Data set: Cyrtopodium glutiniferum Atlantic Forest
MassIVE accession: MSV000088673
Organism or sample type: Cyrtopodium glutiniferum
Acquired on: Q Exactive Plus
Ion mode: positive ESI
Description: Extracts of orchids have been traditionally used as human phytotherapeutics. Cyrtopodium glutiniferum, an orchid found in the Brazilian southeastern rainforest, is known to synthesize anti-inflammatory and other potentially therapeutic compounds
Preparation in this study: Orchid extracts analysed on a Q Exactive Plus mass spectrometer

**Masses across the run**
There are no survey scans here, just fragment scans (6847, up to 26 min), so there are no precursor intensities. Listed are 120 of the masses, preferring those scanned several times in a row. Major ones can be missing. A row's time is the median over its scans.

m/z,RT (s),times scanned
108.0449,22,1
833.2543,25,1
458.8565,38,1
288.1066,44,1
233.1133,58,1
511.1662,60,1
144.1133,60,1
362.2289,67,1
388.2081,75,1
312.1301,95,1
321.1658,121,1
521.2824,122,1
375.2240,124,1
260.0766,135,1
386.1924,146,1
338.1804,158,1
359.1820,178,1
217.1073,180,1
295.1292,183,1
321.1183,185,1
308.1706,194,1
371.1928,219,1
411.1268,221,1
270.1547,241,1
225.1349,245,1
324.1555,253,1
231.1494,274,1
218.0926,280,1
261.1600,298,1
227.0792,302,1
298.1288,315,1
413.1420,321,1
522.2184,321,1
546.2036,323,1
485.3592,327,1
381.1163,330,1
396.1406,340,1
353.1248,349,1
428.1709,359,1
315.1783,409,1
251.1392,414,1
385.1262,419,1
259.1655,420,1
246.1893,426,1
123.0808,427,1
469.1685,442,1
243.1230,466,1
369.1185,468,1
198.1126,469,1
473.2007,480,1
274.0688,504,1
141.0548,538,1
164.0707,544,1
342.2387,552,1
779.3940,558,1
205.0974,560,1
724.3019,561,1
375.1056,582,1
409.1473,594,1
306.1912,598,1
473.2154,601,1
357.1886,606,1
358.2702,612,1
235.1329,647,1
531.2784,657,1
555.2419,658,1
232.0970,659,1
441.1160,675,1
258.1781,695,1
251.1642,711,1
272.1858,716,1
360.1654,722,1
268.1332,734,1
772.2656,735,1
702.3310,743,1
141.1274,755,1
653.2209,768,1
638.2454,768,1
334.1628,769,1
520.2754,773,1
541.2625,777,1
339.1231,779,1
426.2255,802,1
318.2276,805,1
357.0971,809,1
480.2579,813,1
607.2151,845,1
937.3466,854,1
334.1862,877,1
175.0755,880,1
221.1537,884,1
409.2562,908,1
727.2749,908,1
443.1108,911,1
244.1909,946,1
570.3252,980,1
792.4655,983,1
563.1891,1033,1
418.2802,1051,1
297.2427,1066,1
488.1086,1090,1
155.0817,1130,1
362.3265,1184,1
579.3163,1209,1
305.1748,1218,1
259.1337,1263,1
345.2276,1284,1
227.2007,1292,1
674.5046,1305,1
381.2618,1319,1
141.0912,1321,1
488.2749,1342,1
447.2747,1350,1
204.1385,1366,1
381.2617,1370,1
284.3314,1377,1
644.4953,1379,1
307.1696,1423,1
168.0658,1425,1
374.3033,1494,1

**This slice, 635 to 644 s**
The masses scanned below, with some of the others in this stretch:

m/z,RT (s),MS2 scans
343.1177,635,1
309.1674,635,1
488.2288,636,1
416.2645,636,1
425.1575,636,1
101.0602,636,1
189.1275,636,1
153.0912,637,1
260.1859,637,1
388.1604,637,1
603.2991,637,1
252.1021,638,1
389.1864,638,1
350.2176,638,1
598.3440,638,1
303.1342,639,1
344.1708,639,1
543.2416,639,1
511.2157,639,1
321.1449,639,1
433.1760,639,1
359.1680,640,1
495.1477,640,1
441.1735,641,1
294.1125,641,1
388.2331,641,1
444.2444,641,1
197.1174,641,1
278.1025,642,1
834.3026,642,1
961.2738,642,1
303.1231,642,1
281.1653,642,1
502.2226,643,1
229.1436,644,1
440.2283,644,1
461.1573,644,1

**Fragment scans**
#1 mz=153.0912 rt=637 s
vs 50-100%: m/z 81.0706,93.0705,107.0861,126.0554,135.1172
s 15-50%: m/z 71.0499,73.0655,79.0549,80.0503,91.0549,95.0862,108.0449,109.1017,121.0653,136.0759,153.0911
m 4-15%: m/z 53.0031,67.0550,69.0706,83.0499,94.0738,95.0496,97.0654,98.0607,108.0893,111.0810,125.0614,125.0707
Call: Likely formula C9H12O2 ([M+H]+, ion C9H13O2+). Confidence 0.85.
Peak formulas, by exact mass:
53.0031 C3HO+
67.0550 C5H7+ (loss of C4H6O2)
69.0706 C5H9+ (loss of C4H4O2)
71.0499 C4H7O+ (loss of C5H6O)
73.0655 C4H9O+ (loss of C5H4O)
79.0549 C6H7+ (loss of C3H6O2)
81.0706 C6H9+ (loss of C3H4O2)
83.0499 C5H7O+ (loss of C4H6O)
91.0549 C7H7+ (loss of C2H6O2)
93.0705 C7H9+ (loss of C2H4O2)
95.0496 C6H7O+ (loss of C3H6O)
95.0862 C7H11+ (loss of C2H2O2)
97.0654 C6H9O+ (loss of C3H4O)
107.0861 C8H11+ (loss of CH2O2)
109.1017 C8H13+ (loss of CO2)
111.0810 C7H11O+ (loss of C2H2O)
121.0653 C8H9O+ (loss of CH4O)
153.0911 C9H13O2+ precursor

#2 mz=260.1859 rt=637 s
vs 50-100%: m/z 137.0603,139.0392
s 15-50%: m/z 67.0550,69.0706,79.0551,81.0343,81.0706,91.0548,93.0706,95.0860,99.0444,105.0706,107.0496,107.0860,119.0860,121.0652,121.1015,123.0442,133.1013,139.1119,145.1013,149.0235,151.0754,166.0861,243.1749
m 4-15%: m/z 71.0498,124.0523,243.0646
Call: Tentative composition C13H26NO4+. Confidence 0.76.
Peak formulas, by exact mass:
67.0550 C5H7+
69.0706 C5H9+
71.0498 C4H7O+
79.0551 C6H7+
81.0343 C5H5O+
81.0706 C6H9+
91.0548 C7H7+
93.0706 C7H9+
95.0860 C7H11+
99.0444 C5H7O2+
105.0706 C8H9+
107.0496 C7H7O+
107.0860 C8H11+
119.0860 C9H11+
121.0652 C8H9O+
121.1015 C9H13+
123.0442 C7H7O2+
133.1013 C10H13+
137.0603 C8H9O2+
139.0392 C7H7O3+
139.1119 C9H15O+
145.1013 C11H13+

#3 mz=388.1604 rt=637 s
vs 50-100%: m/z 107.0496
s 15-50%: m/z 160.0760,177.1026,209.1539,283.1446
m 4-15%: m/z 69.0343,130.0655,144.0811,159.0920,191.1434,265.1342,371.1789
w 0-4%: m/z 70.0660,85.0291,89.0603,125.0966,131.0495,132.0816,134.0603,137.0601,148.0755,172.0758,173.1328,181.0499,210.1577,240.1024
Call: Low-mass fragments fit 160.0760 C10H10NO+, 159.0920 C10H11N2+, 144.0811 C10H10N+, 130.0655 C9H8N+, 107.0496 C7H7O+.

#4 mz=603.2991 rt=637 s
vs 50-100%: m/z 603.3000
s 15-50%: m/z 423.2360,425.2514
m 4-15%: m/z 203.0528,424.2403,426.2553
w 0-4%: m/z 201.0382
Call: Likely formula C27H48O13 ([M+Na]+, ion C27H48NaO13+).

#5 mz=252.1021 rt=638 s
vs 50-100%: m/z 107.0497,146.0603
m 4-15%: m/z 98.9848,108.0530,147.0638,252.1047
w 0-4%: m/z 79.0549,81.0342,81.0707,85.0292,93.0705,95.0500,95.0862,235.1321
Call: Likely formula C16H13NO2 ([M+H]+, ion C16H14NO2+). Confidence 0.78.
Structure candidates for C16H13NO2 [M+H]+, most likely first:
1-[(4-hydroxyphenyl)methyl]indole-3-carbaldehyde, O=Cc1cn(Cc2ccc(O)cc2)c2ccccc12 0.10
something else 0.90
Peak formulas, by exact mass:
107.0497 C7H7O+
146.0603 C9H8NO+
252.1047 C16H14NO2+ precursor

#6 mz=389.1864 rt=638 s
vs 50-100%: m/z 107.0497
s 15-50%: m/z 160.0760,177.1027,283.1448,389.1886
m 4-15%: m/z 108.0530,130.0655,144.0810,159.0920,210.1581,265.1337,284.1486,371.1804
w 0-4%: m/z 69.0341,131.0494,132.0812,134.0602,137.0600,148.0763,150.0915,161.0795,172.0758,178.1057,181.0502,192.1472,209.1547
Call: Tentative composition C24H25N2O3+. Confidence 0.65.
Peak formulas, by exact mass:
107.0497 C7H7O+
130.0655 C9H8N+
144.0810 C10H10N+
159.0920 C10H11N2+
160.0760 C10H10NO+
177.1027 C10H13N2O+
265.1337 C17H17N2O+
283.1448 C17H19N2O2+
389.1886 C24H25N2O3+ precursor

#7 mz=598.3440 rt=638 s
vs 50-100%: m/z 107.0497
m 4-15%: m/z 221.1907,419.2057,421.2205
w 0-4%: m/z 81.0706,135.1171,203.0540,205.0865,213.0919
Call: Appears at about the same time as scan 4, and together they fit one molecule, C27H48O13, as [M+Na]+ there and [M+NH4]+ here. The ion is then C27H52NO13+.
Peak formulas, by exact mass:
107.0497 C7H7O+
221.1907 C15H25O+

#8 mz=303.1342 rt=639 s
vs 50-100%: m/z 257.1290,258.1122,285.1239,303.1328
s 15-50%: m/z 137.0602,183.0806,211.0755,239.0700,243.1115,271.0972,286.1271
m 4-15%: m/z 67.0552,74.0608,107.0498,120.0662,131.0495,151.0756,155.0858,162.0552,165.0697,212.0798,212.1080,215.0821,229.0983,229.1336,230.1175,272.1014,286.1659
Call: Mass differences fit H2O to 285.1239, CH2O2 to 257.1290, C2H2O3 to 229.1336. Low-mass fragments fit 155.0858 C12H11+, 137.0602 C8H9O2+, 120.0662 C4H10NO3+, 107.0498 C7H7O+, 74.0608 C3H8NO+.

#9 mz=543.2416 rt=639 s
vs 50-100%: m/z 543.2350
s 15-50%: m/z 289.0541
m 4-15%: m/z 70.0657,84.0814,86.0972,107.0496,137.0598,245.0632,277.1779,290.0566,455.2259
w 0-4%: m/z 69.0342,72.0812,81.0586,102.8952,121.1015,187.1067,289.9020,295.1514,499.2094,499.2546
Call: Low-mass fragments fit 121.1015 C9H13+, 107.0496 C7H7O+, 86.0972 C5H12N+, 84.0814 C5H10N+, 72.0812 C4H10N+, 70.0657 C4H8N+, 69.0342 C4H5O+.

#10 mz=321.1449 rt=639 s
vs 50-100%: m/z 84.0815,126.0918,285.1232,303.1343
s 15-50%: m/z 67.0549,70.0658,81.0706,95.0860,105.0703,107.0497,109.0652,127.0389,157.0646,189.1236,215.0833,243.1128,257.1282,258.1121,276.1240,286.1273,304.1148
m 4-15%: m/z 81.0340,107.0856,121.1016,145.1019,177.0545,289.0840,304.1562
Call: Likely formula C16H20N2O5 ([M+H]+, ion C16H21N2O5+). Confidence 0.82.
Peak formulas, by exact mass:
67.0549 C5H7+
70.0658 C4H8N+
81.0340 C5H5O+
81.0706 C6H9+
84.0815 C5H10N+
95.0860 C7H11+
105.0703 C8H9+
107.0497 C7H7O+
107.0856 C8H11+
109.0652 C7H9O+
121.1016 C9H13+
126.0918 C7H12NO+
127.0389 C6H7O3+
145.1019 C11H13+
157.0646 C11H9O+
177.0545 C10H9O3+
189.1236 C8H17N2O3+
215.0833 C12H11N2O2+
276.1240 C15H18NO4+ (loss of CH3NO)
303.1343 C16H19N2O4+ (loss of H2O)

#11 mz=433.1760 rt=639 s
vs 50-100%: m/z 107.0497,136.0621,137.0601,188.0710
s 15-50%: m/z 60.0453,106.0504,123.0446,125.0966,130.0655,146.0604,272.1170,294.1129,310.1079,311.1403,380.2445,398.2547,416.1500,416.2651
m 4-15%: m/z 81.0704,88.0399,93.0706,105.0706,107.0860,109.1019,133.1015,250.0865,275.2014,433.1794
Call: Likely formula C25H24N2O5 ([M+H]+, ion C25H25N2O5+). Confidence 0.77.
Peak formulas, by exact mass:
60.0453 C2H6NO+
81.0704 C6H9+
88.0399 C3H6NO2+
93.0706 C7H9+
105.0706 C8H9+
106.0504 C3H8NO3+
107.0497 C7H7O+
107.0860 C8H11+
109.1019 C8H13+
123.0446 C7H7O2+
125.0966 C8H13O+
130.0655 C9H8N+
133.1015 C10H13+
137.0601 C8H9O2+
146.0604 C9H8NO+
188.0710 C11H10NO2+
250.0865 C16H12NO2+
272.1170 C15H16N2O3+•
294.1129 C18H16NO3+
310.1079 C18H16NO4+
311.1403 C18H19N2O3+
416.1500 C25H22NO5+ (loss of NH3)
433.1794 C25H25N2O5+ precursor

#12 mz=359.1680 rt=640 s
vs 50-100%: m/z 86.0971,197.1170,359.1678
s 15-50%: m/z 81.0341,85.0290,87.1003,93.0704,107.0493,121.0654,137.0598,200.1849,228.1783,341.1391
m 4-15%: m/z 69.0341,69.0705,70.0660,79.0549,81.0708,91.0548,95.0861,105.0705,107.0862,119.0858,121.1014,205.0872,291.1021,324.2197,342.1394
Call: Low-mass fragments fit 121.1014 C9H13+, 121.0654 C8H9O+, 119.0858 C9H11+, 107.0862 C8H11+, 107.0493 C7H7O+, 105.0705 C8H9+, 95.0861 C7H11+, 93.0704 C7H9+, 91.0548 C7H7+, 86.0971 C5H12N+, 85.0290 C4H5O2+, 81.0341 C5H5O+, 79.0549 C6H7+, 69.0705 C5H9+, 69.0341 C4H5O+.

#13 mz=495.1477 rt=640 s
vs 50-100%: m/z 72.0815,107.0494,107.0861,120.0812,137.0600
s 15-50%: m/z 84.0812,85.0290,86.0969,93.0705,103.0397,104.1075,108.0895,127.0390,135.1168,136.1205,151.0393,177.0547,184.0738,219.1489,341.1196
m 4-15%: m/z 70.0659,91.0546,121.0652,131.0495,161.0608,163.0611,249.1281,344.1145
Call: Low-mass fragments fit 163.0611 C6H11O5+, 151.0393 C8H7O3+, 121.0652 C8H9O+, 120.0812 C8H10N+, 107.0861 C8H11+, 107.0494 C7H7O+, 104.1075 C5H14NO+, 103.0397 C4H7O3+, 93.0705 C7H9+, 91.0546 C7H7+, 86.0969 C5H12N+, 85.0290 C4H5O2+, 84.0812 C5H10N+, 72.0815 C4H10N+.

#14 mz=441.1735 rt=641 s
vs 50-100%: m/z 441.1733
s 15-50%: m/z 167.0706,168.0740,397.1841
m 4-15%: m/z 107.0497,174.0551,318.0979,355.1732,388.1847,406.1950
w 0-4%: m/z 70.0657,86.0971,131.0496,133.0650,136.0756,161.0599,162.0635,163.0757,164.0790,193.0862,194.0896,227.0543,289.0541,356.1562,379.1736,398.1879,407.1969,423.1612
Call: Tentative composition C19H30NaO10+. The call may need more than this one scan. Confidence 0.74.
Structure candidates for C19H30O10 [M+Na]+, most likely first:
CC(C)C1=CC(OC2OC(COC(=O)CC(=O)O)C(O)C(O)C2O)C(C)(O)CC1 0.11
C=CC(C)(O)CCC=C(C)COC1OC(COC(=O)CC(=O)O)C(O)C(O)C1O (in silico) 0.03
something else 0.86
Peak formulas, by exact mass:
107.0497 C7H7O+
131.0496 C9H7O+
133.0650 C9H9O+
161.0599 C10H9O2+
163.0757 C10H11O2+
167.0706 C9H11O3+
193.0862 C11H13O3+
227.0543 C8H12NaO6+
289.0541 C9H14NaO9+
355.1732 C16H28NaO7+ (loss of C3H2O3)
379.1736 C18H28NaO7+ (loss of CH2O3)
397.1841 C18H30NaO8+ (loss of CO2)
441.1733 C19H30NaO10+ precursor

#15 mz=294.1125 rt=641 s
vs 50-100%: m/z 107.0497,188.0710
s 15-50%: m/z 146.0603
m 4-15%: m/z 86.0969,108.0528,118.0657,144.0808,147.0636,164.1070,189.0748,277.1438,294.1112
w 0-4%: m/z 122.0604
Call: Tentative composition C18H16NO3+. Confidence 0.57.
Peak formulas, by exact mass:
107.0497 C7H7O+
118.0657 C8H8N+
144.0808 C10H10N+
146.0603 C9H8NO+
188.0710 C11H10NO2+
294.1112 C18H16NO3+ precursor

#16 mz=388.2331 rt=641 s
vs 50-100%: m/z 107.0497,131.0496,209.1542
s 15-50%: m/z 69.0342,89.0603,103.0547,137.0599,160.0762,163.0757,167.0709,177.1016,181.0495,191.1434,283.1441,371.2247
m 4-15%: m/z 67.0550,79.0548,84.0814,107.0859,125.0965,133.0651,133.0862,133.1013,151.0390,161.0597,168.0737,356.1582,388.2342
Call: Tentative composition C19H34NO7+. Confidence 0.59.
Peak formulas, by exact mass:
67.0550 C5H7+
69.0342 C4H5O+
79.0548 C6H7+
89.0603 C4H9O2+
103.0547 C8H7+
107.0497 C7H7O+
107.0859 C8H11+
125.0965 C8H13O+
131.0496 C9H7O+
133.0651 C9H9O+
133.0862 C6H13O3+
133.1013 C10H13+
137.0599 C8H9O2+
151.0390 C8H7O3+
160.0762 C10H10NO+
161.0597 C10H9O2+
163.0757 C10H11O2+
167.0709 C9H11O3+
181.0495 C9H9O4+
191.1434 C13H19O+
209.1542 C13H21O2+
388.2342 C19H34NO7+ precursor

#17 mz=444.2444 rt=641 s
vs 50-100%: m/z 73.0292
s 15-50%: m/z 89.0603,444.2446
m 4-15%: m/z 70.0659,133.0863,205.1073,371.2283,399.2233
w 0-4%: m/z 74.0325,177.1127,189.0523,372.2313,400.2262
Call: Likely formula C18H34O11 ([M+NH4]+, ion C18H38NO11+). Confidence 0.79. Class: Carboxylic acids and derivatives.
Structure candidates for C18H34O11 [M+NH4]+, most likely first:
O=C(O)CCOCCOCCOCCOCCOCCOCCOCCC(=O)O 0.15
O=COCCOCCOCCOCCOCCOCCOCCOCCOC=O (in silico) 0.14
something else 0.71
Peak formulas, by exact mass:
73.0292 C3H5O2+
89.0603 C4H9O2+
133.0863 C6H13O3+
205.1073 C9H17O5+
371.2283 C16H35O9+ (loss of C2H3NO2)
399.2233 C17H35O10+ (loss of CH3NO)
444.2446 C18H38NO11+ precursor

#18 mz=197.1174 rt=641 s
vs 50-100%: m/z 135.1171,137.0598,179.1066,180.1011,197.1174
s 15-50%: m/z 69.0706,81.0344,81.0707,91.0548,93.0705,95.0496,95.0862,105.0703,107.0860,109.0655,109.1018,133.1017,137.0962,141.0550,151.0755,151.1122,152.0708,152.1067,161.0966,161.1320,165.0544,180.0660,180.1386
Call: Likely formula C11H16O3 ([M+H]+, ion C11H17O3+). Confidence 0.85.
Structure candidates for C11H16O3 [M+H]+, most likely first:
Loliolide, CC1(C)CC(O)CC2(C)OC(=O)C=C12 0.16
2-Hexyl-3-methylmaleic Anhydride, CCCCCCC1=C(C)C(=O)OC1=O 0.04
something else 0.80
Peak formulas, by exact mass:
69.0706 C5H9+
81.0344 C5H5O+
81.0707 C6H9+
91.0548 C7H7+
93.0705 C7H9+
95.0496 C6H7O+
95.0862 C7H11+
105.0703 C8H9+ (loss of C3H8O3)
107.0860 C8H11+ (loss of C3H6O3)
109.0655 C7H9O+ (loss of C4H8O2)
109.1018 C8H13+ (loss of C3H4O3)
133.1017 C10H13+ (loss of CH2O2 + H2O)
135.1171 C10H15+ (loss of CH2O3)
137.0598 C8H9O2+ (loss of C3H8O)
137.0962 C9H13O+ (loss of C2H4O2)
141.0550 C7H9O3+ (loss of C4H8)
151.0755 C9H11O2+ (loss of C2H6O)
151.1122 C10H15O+ (loss of CH2O2)
161.0966 C11H13O+ (loss of 2 H2O)
179.1066 C11H15O2+ (loss of H2O)
197.1174 C11H17O3+ precursor

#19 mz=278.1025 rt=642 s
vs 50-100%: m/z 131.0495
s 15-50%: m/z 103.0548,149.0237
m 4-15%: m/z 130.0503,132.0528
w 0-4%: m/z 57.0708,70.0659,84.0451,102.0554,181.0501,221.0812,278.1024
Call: Tentatively 2-[[(E)-3-phenylprop-2-enoyl]amino]pentanedioic acid, O=C(O)CCC(NC(=O)C=Cc1ccccc1)C(=O)O (C14H15NO5, [M+H]+). Confidence 0.63.
Structure candidates for C14H15NO5 [M+H]+, most likely first:
2-[[(E)-3-phenylprop-2-enoyl]amino]pentanedioic acid, O=C(O)CCC(NC(=O)C=Cc1ccccc1)C(=O)O 0.63
something else 0.37
Peak formulas, by exact mass:
103.0548 C8H7+
130.0503 C5H8NO3+
131.0495 C9H7O+
149.0237 C8H5O3+
278.1024 C14H16NO5+ precursor

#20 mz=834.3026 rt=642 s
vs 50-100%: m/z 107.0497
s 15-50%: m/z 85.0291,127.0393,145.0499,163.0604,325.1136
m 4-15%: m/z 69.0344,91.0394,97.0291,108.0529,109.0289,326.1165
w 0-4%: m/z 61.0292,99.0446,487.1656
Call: Tentative composition C36H52NO21+. Confidence 0.53.
Peak formulas, by exact mass:
69.0344 C4H5O+
85.0291 C4H5O2+
91.0394 C3H7O3+
97.0291 C5H5O2+
107.0497 C7H7O+
109.0289 C6H5O2+
127.0393 C6H7O3+
145.0499 C6H9O4+
163.0604 C6H11O5+
325.1136 C12H21O10+

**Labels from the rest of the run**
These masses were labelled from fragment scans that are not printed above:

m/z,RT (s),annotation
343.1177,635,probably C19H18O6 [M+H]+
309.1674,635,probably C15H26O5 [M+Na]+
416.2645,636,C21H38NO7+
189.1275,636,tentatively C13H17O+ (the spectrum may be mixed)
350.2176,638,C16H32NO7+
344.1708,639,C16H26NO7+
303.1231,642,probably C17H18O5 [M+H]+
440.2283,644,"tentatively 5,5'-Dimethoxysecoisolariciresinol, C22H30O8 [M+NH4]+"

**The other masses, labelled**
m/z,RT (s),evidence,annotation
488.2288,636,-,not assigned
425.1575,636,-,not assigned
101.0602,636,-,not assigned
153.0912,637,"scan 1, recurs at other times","probably C9H12O2 [M+H]+ (perhaps background, or a peak's tail)"
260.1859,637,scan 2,tentatively C13H26NO4+
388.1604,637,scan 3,not assigned
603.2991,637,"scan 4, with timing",probably [M+Na]+ of the molecule that gives 598.3440 (C27H48O13)
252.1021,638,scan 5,probably C16H13NO2 [M+H]+
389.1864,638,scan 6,tentatively C24H25N2O3+
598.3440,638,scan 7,probably C27H48O13 [M+NH4]+
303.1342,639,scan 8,not assigned
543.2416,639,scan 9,not assigned
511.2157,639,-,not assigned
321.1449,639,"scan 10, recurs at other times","probably C16H20N2O5 [M+H]+ (perhaps background, or a peak's tail)"
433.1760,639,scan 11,probably C25H24N2O5 [M+H]+
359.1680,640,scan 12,not assigned
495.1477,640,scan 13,not assigned
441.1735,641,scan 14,tentatively C19H30NaO10+
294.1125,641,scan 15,tentatively C18H16NO3+
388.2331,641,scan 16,tentatively C19H34NO7+
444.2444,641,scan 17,probably C18H34O11 [M+NH4]+
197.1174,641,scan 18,probably C11H16O3 [M+H]+
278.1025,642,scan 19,"tentatively 2-[[(E)-3-phenylprop-2-enoyl]amino]pentanedioic acid, C14H15NO5 [M+H]+"
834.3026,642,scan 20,tentatively C36H52NO21+
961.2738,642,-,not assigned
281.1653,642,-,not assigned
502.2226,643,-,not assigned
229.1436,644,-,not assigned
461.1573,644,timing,"probably [M+K]+ of the molecule that gives 440.2283 (tentatively 5,5'-Dimethoxysecoisolariciresinol)"

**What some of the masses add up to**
- At 638 s, 2 masses probably come from one molecule, C27H48O13: 598.3440 [M+NH4]+ and 603.2991 [M+Na]+.
- At 644 s, 2 masses probably come from one molecule, tentatively 5,5'-Dimethoxysecoisolariciresinol (C22H30O8): 440.2283 [M+NH4]+ and 461.1573 [M+K]+.